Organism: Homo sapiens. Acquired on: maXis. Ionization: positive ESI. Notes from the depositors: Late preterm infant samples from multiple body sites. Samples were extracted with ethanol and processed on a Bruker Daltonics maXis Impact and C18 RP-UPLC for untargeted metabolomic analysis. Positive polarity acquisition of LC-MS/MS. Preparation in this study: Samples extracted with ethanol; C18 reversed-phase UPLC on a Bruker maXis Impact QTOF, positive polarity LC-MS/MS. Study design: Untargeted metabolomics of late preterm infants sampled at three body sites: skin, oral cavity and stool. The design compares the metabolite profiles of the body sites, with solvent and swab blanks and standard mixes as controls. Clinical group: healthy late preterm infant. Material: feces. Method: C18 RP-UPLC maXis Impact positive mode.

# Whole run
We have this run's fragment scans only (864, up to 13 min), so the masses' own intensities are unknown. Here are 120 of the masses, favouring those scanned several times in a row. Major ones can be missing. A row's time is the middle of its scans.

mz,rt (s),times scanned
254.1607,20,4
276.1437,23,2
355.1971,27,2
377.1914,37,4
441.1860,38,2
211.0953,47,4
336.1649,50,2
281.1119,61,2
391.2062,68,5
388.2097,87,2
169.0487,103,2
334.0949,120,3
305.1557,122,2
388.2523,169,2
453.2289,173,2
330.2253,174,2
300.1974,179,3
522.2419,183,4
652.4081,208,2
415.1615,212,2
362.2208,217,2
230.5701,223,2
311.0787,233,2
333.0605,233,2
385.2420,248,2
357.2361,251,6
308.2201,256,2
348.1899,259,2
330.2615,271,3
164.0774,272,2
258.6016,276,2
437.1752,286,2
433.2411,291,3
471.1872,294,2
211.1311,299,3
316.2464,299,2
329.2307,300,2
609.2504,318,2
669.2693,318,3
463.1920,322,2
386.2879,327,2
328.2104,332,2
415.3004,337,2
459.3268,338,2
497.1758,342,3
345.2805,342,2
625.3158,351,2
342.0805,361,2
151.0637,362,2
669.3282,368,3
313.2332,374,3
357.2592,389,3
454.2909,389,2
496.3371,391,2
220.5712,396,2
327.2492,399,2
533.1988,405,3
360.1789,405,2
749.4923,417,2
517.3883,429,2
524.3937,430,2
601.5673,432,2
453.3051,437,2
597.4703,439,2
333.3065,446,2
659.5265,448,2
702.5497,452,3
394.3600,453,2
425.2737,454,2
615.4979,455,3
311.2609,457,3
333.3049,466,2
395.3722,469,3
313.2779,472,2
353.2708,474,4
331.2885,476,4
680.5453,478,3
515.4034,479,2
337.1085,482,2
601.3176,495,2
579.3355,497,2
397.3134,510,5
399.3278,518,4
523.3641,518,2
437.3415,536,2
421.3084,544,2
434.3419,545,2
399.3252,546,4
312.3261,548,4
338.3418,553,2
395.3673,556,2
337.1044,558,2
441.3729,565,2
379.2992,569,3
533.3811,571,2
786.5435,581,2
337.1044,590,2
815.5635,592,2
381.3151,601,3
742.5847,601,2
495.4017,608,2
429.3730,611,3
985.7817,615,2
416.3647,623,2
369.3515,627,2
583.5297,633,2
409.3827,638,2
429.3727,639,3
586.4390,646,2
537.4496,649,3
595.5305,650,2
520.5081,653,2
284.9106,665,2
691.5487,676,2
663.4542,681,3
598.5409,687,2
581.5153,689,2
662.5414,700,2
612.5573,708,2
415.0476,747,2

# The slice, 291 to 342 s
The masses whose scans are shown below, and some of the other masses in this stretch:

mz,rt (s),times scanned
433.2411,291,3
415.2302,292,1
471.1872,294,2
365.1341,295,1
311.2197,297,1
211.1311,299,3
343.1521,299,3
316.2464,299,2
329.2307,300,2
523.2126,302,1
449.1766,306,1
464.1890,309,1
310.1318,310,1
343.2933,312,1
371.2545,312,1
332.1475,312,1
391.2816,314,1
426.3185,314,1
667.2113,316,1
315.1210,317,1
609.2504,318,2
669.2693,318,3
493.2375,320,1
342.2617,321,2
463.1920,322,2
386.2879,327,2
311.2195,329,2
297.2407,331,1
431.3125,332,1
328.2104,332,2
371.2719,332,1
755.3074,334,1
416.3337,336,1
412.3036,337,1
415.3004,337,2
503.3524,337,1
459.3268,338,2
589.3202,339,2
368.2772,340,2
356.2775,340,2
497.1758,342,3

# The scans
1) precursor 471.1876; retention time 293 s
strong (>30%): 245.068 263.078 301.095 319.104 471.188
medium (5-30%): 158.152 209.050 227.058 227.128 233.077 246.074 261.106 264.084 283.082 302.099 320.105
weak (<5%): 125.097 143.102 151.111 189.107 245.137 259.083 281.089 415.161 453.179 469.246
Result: Ranked ion formulas (unconfirmed): C21H32N2O8P+, score 0.16.

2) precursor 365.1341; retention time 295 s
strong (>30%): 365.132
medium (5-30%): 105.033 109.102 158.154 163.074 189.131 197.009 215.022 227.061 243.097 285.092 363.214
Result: C20H22NaO5+; most likely C20H22O5 as [M+Na]+. No structure assigned.

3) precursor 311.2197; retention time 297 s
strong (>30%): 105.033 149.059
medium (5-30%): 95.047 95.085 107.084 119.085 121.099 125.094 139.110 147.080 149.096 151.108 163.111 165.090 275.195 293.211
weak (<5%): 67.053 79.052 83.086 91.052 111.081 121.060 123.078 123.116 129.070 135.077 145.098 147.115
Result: C18H31O4+; most likely C18H30O4 as [M+H]+. No structure assigned.
Annotated peaks:
293.211 C18H29O3+
165.090 C10H13O2+
163.111 C11H15O+
149.096 C10H13O+
149.059 C9H9O2+
147.115 C11H15+
147.080 C10H11O+
139.110 C9H15O+
129.070 C10H9+
125.094 C8H13O+
123.116 C9H15+
121.099 C9H13+
119.085 C9H11+
111.081 C7H11O+
107.084 C8H11+
105.033 C7H5O+
95.085 C7H11+
95.047 C6H7O+
91.052 C7H7+
83.086 C6H11+
79.052 C6H7+
67.053 C5H7+

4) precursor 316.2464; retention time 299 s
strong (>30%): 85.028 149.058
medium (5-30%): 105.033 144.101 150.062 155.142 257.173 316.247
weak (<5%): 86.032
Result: CAR 10:0, C17H33NO4, [M+H]+; acylcarnitine by its class-specific fragments.
Annotated peaks:
316.247 C17H34NO4+ (precursor)
257.173 C14H25O4+
155.142 C10H19O+
149.058 C9H9O2+
144.101 C7H14NO2+
105.033 C7H5O+
85.028 C4H5O2+

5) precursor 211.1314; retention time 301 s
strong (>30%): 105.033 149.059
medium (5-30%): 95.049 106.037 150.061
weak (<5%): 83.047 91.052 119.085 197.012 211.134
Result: C12H19O3+; most likely C12H18O3 as [M+H]+. No structure assigned.
Annotated peaks:
211.134 C12H19O3+ (precursor)
149.059 C9H9O2+
119.085 C9H11+
105.033 C7H5O+
95.049 C6H7O+
91.052 C7H7+
83.047 C5H7O+

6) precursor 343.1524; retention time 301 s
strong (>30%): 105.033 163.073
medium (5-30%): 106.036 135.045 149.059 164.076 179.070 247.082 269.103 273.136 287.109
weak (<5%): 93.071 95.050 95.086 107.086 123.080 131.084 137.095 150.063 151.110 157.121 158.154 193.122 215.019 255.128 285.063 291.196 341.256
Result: The ion is C20H23O5+.
Annotated peaks:
193.122 C12H17O2+
179.070 C10H11O3+
163.073 C10H11O2+
149.059 C9H9O2+
135.045 C8H7O2+
105.033 C7H5O+
95.050 C6H7O+
93.071 C7H9+

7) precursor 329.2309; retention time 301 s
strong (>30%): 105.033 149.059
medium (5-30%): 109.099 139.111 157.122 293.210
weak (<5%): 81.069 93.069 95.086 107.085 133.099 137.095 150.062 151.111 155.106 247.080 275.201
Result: Tentatively the lipid FA 18:2;O3 (C18H32O5, [M+H]+).
Annotated peaks:
293.210 C18H29O3+
275.201 C18H27O2+
157.122 C9H17O2+
151.111 C10H15O+
149.059 C9H9O2+
139.111 C9H15O+
133.099 C10H13+
105.033 C7H5O+
93.069 C7H9+
81.069 C6H9+

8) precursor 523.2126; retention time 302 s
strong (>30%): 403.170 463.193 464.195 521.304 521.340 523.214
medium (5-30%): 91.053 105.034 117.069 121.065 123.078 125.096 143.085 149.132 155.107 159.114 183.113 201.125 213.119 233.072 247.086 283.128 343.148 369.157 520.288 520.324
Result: C24H36NaO11+; most likely C24H36O11 as [M+Na]+. No structure assigned.
Annotated peaks:
523.214 C24H36NaO11+ (precursor)
369.157 C18H25O8+
343.148 C18H24NaO5+
283.128 C16H20NaO3+
155.107 C9H15O2+
149.132 C11H17+
143.085 C11H11+
125.096 C8H13O+
123.078 C6H12NaO+
121.065 C8H9O+
117.069 C9H9+
105.034 C7H5O+
91.053 C7H7+

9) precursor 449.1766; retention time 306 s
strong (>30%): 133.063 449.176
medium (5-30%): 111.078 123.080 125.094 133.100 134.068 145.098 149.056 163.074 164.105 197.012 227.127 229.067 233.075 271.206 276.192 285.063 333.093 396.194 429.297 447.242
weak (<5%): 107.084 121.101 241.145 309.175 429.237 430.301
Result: Best ion formula, uncertain: C21H30NaO9+. This scan alone may not settle the call.
Annotated peaks:
449.176 C21H30NaO9+ (precursor)
333.093 C15H18NaO7+
233.075 C11H14NaO4+
149.056 C7H10NaO2+
133.100 C10H13+
123.080 C8H11O+
121.101 C9H13+

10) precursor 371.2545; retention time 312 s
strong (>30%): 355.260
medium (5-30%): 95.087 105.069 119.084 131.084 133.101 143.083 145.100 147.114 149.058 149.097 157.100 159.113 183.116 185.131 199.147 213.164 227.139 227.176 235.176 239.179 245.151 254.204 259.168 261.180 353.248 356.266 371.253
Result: Level 3: related to the [M+H-2H2O]+ ion of cholic acid, CC(CCC(=O)O)C1CCC2C3C(O)CC4CC(O)CCC4(C)C3CC(O)C12C, with -H2 (-2.0157 Da). Ion formula C24H35O3+. Treat the relationship as a lead only.
Annotated peaks:
371.253 C24H35O3+ (precursor)
353.248 C24H33O2+
259.168 C17H23O2+
245.151 C16H21O2+
239.179 C18H23+
227.176 C17H23+
213.164 C16H21+
199.147 C15H19+
185.131 C14H17+
183.116 C14H15+
157.100 C12H13+
145.100 C11H13+
133.101 C10H13+
131.084 C10H11+
119.084 C9H11+
105.069 C8H9+

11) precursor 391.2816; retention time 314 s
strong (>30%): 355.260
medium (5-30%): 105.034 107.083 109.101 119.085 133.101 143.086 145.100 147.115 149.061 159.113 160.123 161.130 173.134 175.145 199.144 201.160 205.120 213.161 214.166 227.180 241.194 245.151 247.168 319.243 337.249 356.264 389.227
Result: The ion is C24H39O4+.
Annotated peaks:
355.260 C24H35O2+
337.249 C24H33O+
319.243 C24H31+
247.168 C16H23O2+
245.151 C16H21O2+
241.194 C18H25+
227.180 C17H23+
213.161 C16H21+
205.120 C13H17O2+
161.130 C12H17+
147.115 C11H15+
145.100 C11H13+
143.086 C11H11+
133.101 C10H13+
119.085 C9H11+
109.101 C8H13+
105.034 C7H5O+

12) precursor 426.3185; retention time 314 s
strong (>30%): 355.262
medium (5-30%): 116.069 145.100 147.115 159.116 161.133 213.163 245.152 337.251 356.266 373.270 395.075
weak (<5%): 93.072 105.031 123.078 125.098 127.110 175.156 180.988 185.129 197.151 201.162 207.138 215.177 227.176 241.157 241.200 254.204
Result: The ion is C24H44NO5+.
Annotated peaks:
373.270 C24H37O3+
355.262 C24H35O2+
337.251 C24H33O+
227.176 C17H23+
213.163 C16H21+
197.151 C12H21O2+
161.133 C12H17+
159.116 C12H15+
147.115 C11H15+
145.100 C11H13+
105.031 C7H5O+

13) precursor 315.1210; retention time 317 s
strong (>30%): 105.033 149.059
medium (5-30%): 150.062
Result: [M+H]+ of C18H18O5; best candidate, uncertain: Diethylene glycol dibenzoate, O=C(OCCOCCOC(=O)c1ccccc1)c1ccccc1.
Structure candidates for C18H18O5 [M+H]+, most likely first:
Diethylene glycol dibenzoate, O=C(OCCOCCOC(=O)c1ccccc1)c1ccccc1: 56%
not listed: 44%
Annotated peaks:
149.059 C9H9O2+
105.033 C7H5O+

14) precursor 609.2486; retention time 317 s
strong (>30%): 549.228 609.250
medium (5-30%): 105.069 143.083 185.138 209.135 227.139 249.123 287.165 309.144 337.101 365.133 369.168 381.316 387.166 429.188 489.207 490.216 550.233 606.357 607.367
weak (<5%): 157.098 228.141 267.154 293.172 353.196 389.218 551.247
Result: C28H42NaO13+; most likely C28H42O13 as [M+Na]+. No structure assigned. This scan alone may not settle the call.
Annotated peaks:
609.250 C28H42NaO13+ (precursor)
549.228 C26H38NaO11+
429.188 C22H30NaO7+
389.218 C19H33O8+
387.166 C18H27O9+
369.168 C20H26NaO5+
353.196 C19H29O6+
287.165 C18H23O3+
267.154 C13H24NaO4+
227.139 C14H20NaO+
209.135 C9H21O5+
105.069 C8H9+

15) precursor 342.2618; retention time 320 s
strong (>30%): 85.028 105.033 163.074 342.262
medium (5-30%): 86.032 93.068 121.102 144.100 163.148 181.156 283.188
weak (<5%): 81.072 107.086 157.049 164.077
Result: Fragments are those of a acylcarnitine. Mass fits CAR 12:1, C19H35NO4, as [M+H]+.
Annotated peaks:
342.262 C19H36NO4+ (precursor)
283.188 C16H27O4+
181.156 C12H21O+
163.148 C12H19+
163.074 C10H11O2+
144.100 C7H14NO2+
121.102 C9H13+
105.033 C7H5O+
93.068 C7H9+
85.028 C4H5O2+

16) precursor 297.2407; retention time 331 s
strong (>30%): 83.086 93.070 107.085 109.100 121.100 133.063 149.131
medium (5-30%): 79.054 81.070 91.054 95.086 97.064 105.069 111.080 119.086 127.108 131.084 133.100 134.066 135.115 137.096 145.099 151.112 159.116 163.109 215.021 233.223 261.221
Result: The ion is C18H33O3+.
Annotated peaks:
261.221 C18H29O+
233.223 C17H29+
159.116 C12H15+
151.112 C10H15O+
149.131 C11H17+
145.099 C11H13+
137.096 C9H13O+
135.115 C10H15+
133.100 C10H13+
133.063 C9H9O+
131.084 C10H11+
121.100 C9H13+
119.086 C9H11+
111.080 C7H11O+
109.100 C8H13+
107.085 C8H11+
105.069 C8H9+
97.064 C6H9O+
95.086 C7H11+
93.070 C7H9+
91.054 C7H7+
83.086 C6H11+
81.070 C6H9+
79.054 C6H7+

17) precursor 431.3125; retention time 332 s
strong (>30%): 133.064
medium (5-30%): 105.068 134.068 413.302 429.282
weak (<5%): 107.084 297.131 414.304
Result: The ion is C27H43O4+.
Annotated peaks:
413.302 C27H41O3+
133.064 C9H9O+
105.068 C8H9+

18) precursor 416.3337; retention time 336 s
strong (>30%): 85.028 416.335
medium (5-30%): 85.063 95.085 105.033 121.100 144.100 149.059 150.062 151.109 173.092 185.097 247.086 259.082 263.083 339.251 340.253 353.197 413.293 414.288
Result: Fragments are those of a acylcarnitine. Mass fits CAR 16:0;O, C23H45NO5, as [M+H]+.
Annotated peaks:
416.335 C23H46NO5+ (precursor)
339.251 C20H35O4+
185.097 C13H13O+
151.109 C10H15O+
149.059 C9H9O2+
144.100 C7H14NO2+
121.100 C9H13+
105.033 C7H5O+
95.085 C7H11+
85.063 C5H9O+
85.028 C4H5O2+

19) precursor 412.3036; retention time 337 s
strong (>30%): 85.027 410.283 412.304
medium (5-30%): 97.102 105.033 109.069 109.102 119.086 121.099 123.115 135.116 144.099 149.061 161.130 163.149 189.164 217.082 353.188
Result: CAR 16:2;O, C23H41NO5, [M+H]+; acylcarnitine by its class-specific fragments. Only the carbons, unsaturation and extra oxygens of the chain are known.
Annotated peaks:
412.304 C23H42NO5+ (precursor)
217.082 C13H13O3+
189.164 C14H21+
163.149 C12H19+
149.061 C9H9O2+
135.116 C10H15+
123.115 C9H15+
119.086 C9H11+
109.102 C8H13+
105.033 C7H5O+
97.102 C7H13+
85.027 C4H5O2+

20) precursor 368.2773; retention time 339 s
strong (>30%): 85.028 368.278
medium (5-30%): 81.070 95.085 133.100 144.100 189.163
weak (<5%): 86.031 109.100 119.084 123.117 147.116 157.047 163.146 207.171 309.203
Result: acylcarnitine; CAR 14:2; C21H37NO4; [M+H]+.
Annotated peaks:
368.278 C21H38NO4+ (precursor)
189.163 C14H21+
144.100 C7H14NO2+
133.100 C10H13+
123.117 C9H15+
119.084 C9H11+
109.100 C8H13+
95.085 C7H11+
85.028 C4H5O2+
81.070 C6H9+

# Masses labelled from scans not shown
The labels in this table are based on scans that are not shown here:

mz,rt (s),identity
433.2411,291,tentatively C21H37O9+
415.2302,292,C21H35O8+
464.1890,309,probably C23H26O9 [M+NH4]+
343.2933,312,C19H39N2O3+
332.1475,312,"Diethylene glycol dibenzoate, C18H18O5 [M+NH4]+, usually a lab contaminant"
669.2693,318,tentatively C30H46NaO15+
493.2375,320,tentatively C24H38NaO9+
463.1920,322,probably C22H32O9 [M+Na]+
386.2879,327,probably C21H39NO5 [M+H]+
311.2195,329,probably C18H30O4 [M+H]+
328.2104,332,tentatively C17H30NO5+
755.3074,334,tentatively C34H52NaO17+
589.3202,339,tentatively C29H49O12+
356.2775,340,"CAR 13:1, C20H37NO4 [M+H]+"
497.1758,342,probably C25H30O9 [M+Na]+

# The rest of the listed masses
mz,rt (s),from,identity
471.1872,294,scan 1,unknown
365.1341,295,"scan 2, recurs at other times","probably C20H22O5 [M+Na]+ (perhaps background, or a peak's tail)"
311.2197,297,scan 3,probably C18H30O4 [M+H]+
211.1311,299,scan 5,probably C12H18O3 [M+H]+
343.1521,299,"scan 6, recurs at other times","C20H23O5+ (perhaps background, or a peak's tail)"
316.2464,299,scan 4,"CAR 10:0, C17H33NO4 [M+H]+"
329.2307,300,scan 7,"tentatively FA 18:2;O3, C18H32O5 [M+H]+"
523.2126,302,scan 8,probably C24H36O11 [M+Na]+
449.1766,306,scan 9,tentatively C21H30NaO9+
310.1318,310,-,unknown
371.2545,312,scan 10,C24H35O3+
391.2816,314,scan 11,C24H39O4+
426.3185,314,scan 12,C24H44NO5+
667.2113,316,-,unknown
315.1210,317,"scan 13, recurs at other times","tentatively Diethylene glycol dibenzoate, C18H18O5 [M+H]+, usually a lab contaminant (perhaps background, or a peak's tail)"
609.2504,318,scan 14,probably C28H42O13 [M+Na]+
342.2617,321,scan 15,"CAR 12:1, C19H35NO4 [M+H]+"
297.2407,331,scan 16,C18H33O3+
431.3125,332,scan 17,C27H43O4+
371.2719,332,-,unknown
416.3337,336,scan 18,"CAR 16:0;O, C23H45NO5 [M+H]+"
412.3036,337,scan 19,"CAR 16:2;O, C23H41NO5 [M+H]+"
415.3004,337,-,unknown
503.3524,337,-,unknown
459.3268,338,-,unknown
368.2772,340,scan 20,"CAR 14:2, C21H37NO4 [M+H]+"